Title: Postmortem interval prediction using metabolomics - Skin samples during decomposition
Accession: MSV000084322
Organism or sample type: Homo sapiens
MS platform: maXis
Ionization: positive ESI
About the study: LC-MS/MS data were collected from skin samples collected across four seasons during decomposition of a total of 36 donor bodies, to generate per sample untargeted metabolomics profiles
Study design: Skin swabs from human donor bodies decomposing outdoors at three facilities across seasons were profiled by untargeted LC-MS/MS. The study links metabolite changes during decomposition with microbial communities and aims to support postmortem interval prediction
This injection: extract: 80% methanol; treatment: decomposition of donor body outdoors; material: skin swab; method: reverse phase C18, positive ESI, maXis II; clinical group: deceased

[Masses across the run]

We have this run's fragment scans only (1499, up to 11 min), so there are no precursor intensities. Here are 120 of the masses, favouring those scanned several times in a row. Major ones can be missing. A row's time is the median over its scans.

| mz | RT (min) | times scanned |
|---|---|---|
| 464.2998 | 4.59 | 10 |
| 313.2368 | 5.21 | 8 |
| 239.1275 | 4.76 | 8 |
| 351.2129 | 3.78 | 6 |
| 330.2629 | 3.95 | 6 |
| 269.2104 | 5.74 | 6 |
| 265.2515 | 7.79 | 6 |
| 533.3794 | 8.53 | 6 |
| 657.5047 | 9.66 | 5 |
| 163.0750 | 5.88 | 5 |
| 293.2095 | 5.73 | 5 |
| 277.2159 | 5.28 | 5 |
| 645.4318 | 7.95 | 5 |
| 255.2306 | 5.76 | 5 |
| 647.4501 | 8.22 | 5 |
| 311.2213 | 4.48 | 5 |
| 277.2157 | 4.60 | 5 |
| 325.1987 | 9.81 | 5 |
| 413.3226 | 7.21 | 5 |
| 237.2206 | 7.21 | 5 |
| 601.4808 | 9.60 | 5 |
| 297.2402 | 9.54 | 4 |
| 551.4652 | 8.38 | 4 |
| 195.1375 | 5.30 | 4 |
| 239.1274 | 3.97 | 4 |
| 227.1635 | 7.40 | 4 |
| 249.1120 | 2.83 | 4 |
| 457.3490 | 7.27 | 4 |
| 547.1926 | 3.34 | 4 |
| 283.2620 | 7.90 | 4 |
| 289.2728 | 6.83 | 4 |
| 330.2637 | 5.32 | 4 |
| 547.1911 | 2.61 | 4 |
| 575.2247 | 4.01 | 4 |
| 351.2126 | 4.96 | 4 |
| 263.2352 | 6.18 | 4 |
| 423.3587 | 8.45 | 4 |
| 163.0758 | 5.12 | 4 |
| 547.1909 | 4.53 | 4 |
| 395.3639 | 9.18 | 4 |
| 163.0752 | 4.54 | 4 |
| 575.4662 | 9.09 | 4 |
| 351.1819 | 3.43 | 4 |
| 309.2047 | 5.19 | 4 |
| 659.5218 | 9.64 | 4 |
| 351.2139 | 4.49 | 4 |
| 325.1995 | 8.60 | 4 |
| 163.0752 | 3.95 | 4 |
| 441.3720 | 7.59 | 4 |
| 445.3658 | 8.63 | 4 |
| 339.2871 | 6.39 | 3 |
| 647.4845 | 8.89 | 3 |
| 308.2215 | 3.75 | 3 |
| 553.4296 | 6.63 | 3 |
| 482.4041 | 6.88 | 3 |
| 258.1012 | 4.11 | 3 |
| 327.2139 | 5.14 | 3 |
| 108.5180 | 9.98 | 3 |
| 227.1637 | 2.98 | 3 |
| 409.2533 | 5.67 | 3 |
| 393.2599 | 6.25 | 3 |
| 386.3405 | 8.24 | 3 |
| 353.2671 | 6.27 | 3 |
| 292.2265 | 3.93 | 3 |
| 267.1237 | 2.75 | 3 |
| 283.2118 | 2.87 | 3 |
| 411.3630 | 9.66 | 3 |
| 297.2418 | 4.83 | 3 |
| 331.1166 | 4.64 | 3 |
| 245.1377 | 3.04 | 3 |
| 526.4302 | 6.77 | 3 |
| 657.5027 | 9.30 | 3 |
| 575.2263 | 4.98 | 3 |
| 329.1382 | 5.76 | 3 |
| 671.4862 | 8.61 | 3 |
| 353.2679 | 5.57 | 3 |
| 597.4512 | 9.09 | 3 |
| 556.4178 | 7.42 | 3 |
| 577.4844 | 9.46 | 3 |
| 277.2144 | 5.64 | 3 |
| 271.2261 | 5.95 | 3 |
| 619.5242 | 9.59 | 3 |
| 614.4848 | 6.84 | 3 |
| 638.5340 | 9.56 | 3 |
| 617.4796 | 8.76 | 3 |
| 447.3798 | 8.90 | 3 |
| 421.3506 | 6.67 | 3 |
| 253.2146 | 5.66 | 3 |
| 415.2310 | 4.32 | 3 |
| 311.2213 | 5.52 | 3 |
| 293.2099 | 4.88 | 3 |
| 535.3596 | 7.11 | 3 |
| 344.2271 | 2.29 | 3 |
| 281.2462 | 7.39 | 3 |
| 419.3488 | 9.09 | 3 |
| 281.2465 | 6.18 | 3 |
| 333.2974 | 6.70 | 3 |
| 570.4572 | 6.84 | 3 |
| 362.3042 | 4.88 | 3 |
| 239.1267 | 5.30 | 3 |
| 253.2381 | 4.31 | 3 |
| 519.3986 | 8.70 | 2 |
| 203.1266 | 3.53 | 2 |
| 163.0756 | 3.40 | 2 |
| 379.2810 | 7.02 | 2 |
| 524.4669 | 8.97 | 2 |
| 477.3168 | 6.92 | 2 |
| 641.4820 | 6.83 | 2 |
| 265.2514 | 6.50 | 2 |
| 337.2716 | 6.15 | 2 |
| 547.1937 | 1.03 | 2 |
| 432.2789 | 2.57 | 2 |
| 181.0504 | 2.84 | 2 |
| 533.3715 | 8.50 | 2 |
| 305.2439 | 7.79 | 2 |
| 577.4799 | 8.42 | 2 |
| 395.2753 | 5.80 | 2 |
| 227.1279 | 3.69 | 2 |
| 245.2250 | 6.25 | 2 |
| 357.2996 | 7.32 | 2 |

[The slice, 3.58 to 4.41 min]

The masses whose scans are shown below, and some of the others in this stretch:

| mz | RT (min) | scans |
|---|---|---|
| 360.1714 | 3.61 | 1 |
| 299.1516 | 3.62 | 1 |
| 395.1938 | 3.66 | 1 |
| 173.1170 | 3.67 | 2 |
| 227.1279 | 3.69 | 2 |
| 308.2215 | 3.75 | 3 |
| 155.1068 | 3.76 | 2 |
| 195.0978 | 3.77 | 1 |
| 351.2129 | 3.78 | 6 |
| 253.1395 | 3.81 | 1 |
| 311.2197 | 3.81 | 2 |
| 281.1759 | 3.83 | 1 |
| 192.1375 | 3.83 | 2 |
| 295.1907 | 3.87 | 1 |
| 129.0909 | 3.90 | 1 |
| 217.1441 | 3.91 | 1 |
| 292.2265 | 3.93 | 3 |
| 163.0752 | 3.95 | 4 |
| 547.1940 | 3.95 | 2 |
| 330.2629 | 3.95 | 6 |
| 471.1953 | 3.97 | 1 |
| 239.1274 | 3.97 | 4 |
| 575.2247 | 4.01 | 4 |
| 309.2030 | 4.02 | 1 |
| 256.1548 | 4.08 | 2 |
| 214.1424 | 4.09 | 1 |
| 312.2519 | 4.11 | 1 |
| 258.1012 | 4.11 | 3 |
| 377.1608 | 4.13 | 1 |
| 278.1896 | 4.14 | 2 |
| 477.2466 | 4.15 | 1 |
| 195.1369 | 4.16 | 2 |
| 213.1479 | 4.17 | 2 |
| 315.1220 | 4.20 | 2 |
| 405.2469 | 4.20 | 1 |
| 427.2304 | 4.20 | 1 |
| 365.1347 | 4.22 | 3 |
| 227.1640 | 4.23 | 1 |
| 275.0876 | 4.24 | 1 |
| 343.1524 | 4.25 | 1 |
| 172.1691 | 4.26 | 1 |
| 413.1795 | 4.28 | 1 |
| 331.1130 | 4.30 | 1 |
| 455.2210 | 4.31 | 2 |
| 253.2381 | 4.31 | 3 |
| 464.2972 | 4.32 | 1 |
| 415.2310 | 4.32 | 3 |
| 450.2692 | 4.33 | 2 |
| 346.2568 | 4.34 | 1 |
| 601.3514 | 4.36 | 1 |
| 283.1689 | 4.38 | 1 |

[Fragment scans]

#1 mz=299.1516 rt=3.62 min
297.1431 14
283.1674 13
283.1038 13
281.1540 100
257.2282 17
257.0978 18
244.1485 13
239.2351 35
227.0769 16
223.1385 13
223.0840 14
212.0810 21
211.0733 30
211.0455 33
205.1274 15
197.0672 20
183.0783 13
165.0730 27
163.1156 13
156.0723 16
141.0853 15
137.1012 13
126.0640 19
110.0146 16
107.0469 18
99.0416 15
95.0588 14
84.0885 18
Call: Precursor loses C6H10O5 to 137.1012.

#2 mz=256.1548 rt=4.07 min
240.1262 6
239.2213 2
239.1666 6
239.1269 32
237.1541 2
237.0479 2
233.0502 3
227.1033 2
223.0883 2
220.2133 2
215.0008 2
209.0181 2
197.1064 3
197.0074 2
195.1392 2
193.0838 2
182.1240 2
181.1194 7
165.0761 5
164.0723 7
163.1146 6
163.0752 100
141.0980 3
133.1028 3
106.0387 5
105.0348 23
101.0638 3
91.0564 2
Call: Likely formula C13H18O4 ([M+NH4]+, ion C13H22NO4+). Confidence 0.90. Likely class: Benzene and substituted derivatives. This scan alone may not settle the call.
Fragment ions: 105.0348 C7H5O+; 163.0752 C10H11O2+; 239.1269 C13H19O4+ loss of NH3

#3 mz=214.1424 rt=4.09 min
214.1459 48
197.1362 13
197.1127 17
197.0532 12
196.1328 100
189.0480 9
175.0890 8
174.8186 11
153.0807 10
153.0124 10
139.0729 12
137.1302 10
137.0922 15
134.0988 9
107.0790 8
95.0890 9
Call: Ion formula C11H20NO3+; adduct and structure open. This scan alone may not settle the call.

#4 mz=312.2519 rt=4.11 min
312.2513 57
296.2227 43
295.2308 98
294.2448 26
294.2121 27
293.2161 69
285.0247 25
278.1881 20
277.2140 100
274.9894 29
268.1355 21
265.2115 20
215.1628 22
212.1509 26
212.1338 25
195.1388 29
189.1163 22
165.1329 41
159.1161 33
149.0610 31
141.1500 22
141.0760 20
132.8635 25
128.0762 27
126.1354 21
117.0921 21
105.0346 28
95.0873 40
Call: Ion formula probably C18H34NO3+. Some main peaks are unassigned, so the spectrum may be mixed.

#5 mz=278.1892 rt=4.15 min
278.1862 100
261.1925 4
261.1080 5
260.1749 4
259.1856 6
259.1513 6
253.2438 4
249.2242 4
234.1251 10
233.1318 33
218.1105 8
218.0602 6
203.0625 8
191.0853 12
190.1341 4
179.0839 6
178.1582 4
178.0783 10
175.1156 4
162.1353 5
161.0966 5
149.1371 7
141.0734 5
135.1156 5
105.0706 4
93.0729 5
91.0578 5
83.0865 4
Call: Precursor loses C2H7N to 233.1318. Tentative formulas, best first: C20H24N+ 0.73. Top candidate: [M+H]+ of C20H23N. Assuming C20H24N+: fragment formulas: 233.1318 C18H17+, 191.0853 C15H11+, 179.0839 C14H11+, 178.1582 C12H20N+, 135.1156 C10H15+, 105.0706 C8H9+, 83.0865 C6H11+.

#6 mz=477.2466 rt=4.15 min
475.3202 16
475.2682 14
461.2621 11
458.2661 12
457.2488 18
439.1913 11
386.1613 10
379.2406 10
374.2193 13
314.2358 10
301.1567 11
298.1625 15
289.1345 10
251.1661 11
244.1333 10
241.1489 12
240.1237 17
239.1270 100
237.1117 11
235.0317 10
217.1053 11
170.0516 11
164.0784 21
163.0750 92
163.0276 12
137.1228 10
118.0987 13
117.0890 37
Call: Elutes with scan 2, and together they fit one molecule, C13H18O4, as [M+NH4]+ there and [2M+H]+ here. That would make the ion C26H37O8+.
Fragment ions: 163.0750 C10H11O2+; 217.1053 C10H17O5+; 237.1117 C13H17O4+; 239.1270 C13H19O4+; 251.1661 C15H23O3+

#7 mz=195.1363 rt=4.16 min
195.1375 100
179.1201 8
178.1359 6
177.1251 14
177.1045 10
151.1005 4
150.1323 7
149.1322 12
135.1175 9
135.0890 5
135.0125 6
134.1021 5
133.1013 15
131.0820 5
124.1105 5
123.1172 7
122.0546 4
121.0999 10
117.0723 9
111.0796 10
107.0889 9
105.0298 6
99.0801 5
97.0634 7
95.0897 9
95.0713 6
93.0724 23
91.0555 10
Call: Ion formula probably C12H19O2+.

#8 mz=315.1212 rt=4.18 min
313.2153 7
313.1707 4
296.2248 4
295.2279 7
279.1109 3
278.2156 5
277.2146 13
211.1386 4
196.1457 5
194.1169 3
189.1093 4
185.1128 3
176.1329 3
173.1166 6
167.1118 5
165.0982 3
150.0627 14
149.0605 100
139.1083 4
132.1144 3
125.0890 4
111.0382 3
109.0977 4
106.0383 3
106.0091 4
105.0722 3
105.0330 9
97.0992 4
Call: Tentatively Diethylene glycol dibenzoate, O=C(OCCOCCOC(=O)c1ccccc1)c1ccccc1 (C18H18O5, [M+H]+). This scan alone may not settle the call. Confidence 0.50.
Possible structures for C18H18O5 [M+H]+ (probability): 0.50 Diethylene glycol dibenzoate, O=C(OCCOCCOC(=O)c1ccccc1)c1ccccc1; 0.50 none of these
Fragment ions: 105.0330 C7H5O+; 149.0605 C9H9O2+

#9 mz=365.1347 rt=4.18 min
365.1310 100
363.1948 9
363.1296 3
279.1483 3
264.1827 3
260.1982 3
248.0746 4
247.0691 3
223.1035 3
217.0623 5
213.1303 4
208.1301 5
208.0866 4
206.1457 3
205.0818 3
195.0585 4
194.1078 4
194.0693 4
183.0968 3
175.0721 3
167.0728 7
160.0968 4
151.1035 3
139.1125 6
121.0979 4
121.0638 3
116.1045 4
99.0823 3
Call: Fragments with one fitting formula: 99.0823 C6H11O+.

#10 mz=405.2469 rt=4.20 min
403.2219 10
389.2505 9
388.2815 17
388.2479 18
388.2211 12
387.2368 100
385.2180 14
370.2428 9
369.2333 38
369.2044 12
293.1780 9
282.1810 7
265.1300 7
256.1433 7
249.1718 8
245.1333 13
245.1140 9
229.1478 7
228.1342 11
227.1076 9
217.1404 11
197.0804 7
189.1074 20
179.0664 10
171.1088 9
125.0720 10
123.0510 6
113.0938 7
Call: Ion formula C20H37O8+; adduct and structure open. This scan alone may not settle the call.

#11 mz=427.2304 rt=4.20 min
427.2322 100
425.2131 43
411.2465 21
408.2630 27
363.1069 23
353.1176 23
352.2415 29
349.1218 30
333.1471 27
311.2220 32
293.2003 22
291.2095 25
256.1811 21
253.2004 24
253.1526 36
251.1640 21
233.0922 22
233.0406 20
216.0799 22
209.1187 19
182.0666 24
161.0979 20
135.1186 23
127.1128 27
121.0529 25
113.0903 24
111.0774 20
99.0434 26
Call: Ion formula probably C20H36NaO8+. Another ion of the same compound would help confirm this.

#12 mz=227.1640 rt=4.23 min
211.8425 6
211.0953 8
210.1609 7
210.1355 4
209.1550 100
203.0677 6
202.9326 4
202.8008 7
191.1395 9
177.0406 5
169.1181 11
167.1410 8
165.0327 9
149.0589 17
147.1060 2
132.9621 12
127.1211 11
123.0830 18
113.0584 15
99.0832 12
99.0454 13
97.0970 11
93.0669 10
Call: Ion formula probably C13H23O3+. Confidence 0.56.
Possible structures for C13H22O3 [M+H]+ (probability): 0.11 4,6,9-trimethyldecane-3,5,7-trione, CCC(=O)C(C)C(=O)C(C)C(=O)CC(C)C; 0.03 3-(1-Hydroxyoctyl)-5-methyl-2(5H)-furanone, CCCCCCCC(O)C1=CC(C)OC1=O; 0.86 none of these
Fragment ions: 99.0454 C5H7O2+; 113.0584 C6H9O2+; 209.1550 C13H21O2+ loss of H2O

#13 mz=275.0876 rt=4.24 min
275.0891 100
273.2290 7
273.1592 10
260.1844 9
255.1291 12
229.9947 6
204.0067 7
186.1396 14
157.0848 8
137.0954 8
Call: Ion formula C13H16NaO5+; adduct and structure open. Another ion of the same compound would help confirm this.

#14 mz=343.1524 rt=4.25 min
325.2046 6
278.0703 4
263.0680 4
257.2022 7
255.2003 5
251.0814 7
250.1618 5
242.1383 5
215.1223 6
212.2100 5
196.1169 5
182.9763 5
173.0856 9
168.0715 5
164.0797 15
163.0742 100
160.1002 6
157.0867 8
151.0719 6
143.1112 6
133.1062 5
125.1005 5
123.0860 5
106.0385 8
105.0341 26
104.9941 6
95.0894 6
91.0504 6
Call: Tentatively Di(propylene glycol) dibenzoate, CC(COCC(C)OC(=O)c1ccccc1)OC(=O)c1ccccc1 (C20H22O5, [M+H]+). Confidence 0.54.
Possible structures for C20H22O5 [M+H]+ (probability): 0.54 Di(propylene glycol) dibenzoate, CC(COCC(C)OC(=O)c1ccccc1)OC(=O)c1ccccc1; 0.07 2-(2-benzoyloxypropoxy)propyl benzoate, CC(COC(=O)c1ccccc1)OCC(C)OC(=O)c1ccccc1; 0.06 3-(3-benzoyloxypropoxy)propyl benzoate, O=C(OCCCOCCCOC(=O)c1ccccc1)c1ccccc1; 0.33 none of these
Fragment ions: 105.0341 C7H5O+; 157.0867 C8H13O3+; 163.0742 C10H11O2+; 263.0680 C17H11O3+

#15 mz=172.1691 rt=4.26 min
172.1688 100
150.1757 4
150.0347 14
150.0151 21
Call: Ion formula probably C10H22NO+.

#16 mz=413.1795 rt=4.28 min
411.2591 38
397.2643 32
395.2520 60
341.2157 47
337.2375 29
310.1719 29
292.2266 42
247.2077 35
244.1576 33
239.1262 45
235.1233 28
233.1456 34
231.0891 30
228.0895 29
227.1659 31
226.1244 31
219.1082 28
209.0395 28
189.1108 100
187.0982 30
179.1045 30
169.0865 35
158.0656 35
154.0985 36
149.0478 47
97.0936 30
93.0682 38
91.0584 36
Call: Unknown.

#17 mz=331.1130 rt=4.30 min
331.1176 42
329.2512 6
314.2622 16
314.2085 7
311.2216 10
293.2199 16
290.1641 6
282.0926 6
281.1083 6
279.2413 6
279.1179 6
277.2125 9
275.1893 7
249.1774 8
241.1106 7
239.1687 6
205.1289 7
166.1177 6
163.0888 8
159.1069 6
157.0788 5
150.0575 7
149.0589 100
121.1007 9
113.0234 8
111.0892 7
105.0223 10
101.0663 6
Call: Ion formula probably C18H19O6+. This scan alone may not settle the call. Confidence 0.77.
Fragment ions: 113.0234 C5H5O3+; 121.1007 C9H13+; 149.0589 C9H9O2+; 331.1176 C18H19O6+ precursor

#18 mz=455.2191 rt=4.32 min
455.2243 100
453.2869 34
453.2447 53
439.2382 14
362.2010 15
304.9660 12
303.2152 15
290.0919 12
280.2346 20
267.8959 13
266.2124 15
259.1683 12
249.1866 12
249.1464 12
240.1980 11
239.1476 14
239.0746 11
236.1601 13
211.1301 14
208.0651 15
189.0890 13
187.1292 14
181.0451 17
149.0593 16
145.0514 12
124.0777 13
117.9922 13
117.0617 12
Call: Ion formula probably C21H36NaO9+. Another ion of the same compound would help confirm this. Some main peaks are unassigned, so the spectrum may be mixed.

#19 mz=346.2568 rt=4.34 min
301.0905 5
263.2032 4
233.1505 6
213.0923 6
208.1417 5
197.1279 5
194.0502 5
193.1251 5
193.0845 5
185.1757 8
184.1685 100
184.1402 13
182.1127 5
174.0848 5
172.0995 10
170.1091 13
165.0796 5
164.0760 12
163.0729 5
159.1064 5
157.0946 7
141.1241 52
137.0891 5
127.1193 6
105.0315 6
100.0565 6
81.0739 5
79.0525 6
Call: Ion formula probably C18H36NO5+. This scan alone may not settle the call. Confidence 0.70.
Fragment ions: 79.0525 C6H7+; 184.1685 C11H22NO+; 263.2032 C17H27O2+

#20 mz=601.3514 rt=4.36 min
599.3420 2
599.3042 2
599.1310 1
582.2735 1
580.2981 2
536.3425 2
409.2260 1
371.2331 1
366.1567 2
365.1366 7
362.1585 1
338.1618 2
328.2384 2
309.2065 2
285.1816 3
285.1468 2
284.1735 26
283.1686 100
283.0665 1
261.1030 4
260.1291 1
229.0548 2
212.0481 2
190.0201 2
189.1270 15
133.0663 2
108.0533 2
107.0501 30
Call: Ion formula probably C38H49O6+. Confidence 0.80.
Fragment ions: 107.0501 C7H7O+; 189.1270 C13H17O+; 283.1686 C19H23O2+; 365.1366 C22H21O5+

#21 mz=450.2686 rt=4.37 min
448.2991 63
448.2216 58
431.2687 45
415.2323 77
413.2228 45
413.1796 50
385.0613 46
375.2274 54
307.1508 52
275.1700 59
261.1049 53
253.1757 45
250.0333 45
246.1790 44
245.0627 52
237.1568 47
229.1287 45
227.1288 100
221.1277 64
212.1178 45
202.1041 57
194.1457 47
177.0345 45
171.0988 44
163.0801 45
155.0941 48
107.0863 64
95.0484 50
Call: Ion formula C21H40NO9+; adduct and structure open. This scan alone may not settle the call.

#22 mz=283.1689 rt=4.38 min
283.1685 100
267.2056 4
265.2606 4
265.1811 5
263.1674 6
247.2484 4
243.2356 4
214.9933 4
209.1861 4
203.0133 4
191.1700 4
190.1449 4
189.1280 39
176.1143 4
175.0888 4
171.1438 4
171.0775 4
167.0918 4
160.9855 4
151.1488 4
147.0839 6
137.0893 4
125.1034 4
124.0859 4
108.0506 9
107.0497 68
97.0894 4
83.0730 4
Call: Ion formula probably C19H23O2+. Confidence 0.72.
Fragment ions: 107.0497 C7H7O+; 151.1488 C11H19+; 189.1280 C13H17O+ loss of C6H6O; 283.1685 C19H23O2+ precursor

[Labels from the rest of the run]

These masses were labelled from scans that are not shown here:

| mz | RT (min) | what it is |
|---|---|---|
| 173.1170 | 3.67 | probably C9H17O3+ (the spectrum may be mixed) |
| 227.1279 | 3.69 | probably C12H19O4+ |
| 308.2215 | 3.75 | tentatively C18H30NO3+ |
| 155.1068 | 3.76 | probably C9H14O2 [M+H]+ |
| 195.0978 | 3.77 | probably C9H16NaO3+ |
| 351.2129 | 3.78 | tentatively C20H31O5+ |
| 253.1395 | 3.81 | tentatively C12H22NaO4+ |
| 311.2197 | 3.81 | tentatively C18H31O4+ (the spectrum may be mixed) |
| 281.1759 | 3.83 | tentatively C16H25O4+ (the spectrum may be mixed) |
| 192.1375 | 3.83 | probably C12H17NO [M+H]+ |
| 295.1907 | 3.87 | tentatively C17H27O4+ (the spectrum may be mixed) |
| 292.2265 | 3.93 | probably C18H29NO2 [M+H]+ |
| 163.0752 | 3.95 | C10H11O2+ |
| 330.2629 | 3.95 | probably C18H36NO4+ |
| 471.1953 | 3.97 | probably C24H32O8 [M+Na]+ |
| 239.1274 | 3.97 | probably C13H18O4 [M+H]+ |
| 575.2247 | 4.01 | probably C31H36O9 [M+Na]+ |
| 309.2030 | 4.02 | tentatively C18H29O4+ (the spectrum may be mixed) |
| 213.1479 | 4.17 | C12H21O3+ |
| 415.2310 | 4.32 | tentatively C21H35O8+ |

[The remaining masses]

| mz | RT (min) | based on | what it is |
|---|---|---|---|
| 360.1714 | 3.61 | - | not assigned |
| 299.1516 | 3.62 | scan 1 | not assigned |
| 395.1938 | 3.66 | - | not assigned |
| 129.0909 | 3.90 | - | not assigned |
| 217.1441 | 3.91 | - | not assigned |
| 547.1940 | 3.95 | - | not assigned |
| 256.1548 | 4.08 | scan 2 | probably C13H18O4 [M+NH4]+ |
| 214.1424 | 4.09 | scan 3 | probably C11H20NO3+ |
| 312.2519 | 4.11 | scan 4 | tentatively C18H34NO3+ (the spectrum may be mixed) |
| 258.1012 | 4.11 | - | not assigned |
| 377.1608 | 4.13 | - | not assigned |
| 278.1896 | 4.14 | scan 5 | not assigned |
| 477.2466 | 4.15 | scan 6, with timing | probably [2M+H]+ of the molecule that gives 256.1548 (C13H18O4) |
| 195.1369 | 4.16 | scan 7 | tentatively C12H19O2+ |
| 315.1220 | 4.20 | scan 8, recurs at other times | tentatively Diethylene glycol dibenzoate, C18H18O5 [M+H]+, usually a lab contaminant (perhaps background, or a peak's tail) |
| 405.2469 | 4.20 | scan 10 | probably C20H37O8+ |
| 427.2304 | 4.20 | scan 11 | tentatively C20H36NaO8+ |
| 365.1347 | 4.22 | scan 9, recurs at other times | not assigned (perhaps background, or a peak's tail) |
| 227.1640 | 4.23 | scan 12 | tentatively C13H23O3+ |
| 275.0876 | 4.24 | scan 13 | probably C13H16NaO5+ |
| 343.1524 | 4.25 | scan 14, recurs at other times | tentatively Di(propylene glycol) dibenzoate, C20H22O5 [M+H]+, usually a lab contaminant (perhaps background, or a peak's tail) |
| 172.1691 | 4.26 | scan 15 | tentatively C10H22NO+ |
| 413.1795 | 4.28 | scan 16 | not assigned |
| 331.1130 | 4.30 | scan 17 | tentatively C18H19O6+ |
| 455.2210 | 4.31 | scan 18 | tentatively C21H36NaO9+ (the spectrum may be mixed) |
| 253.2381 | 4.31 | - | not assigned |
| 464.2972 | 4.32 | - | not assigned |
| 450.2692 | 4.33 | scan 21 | probably C21H40NO9+ |
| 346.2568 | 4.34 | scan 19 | tentatively C18H36NO5+ |
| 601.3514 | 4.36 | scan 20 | tentatively C38H49O6+ |
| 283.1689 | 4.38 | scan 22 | tentatively C19H23O2+ |

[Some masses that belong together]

- At 4.08 min, 2 masses probably come from one molecule, C13H18O4: 256.1548 [M+NH4]+ and 477.2466 [2M+H]+.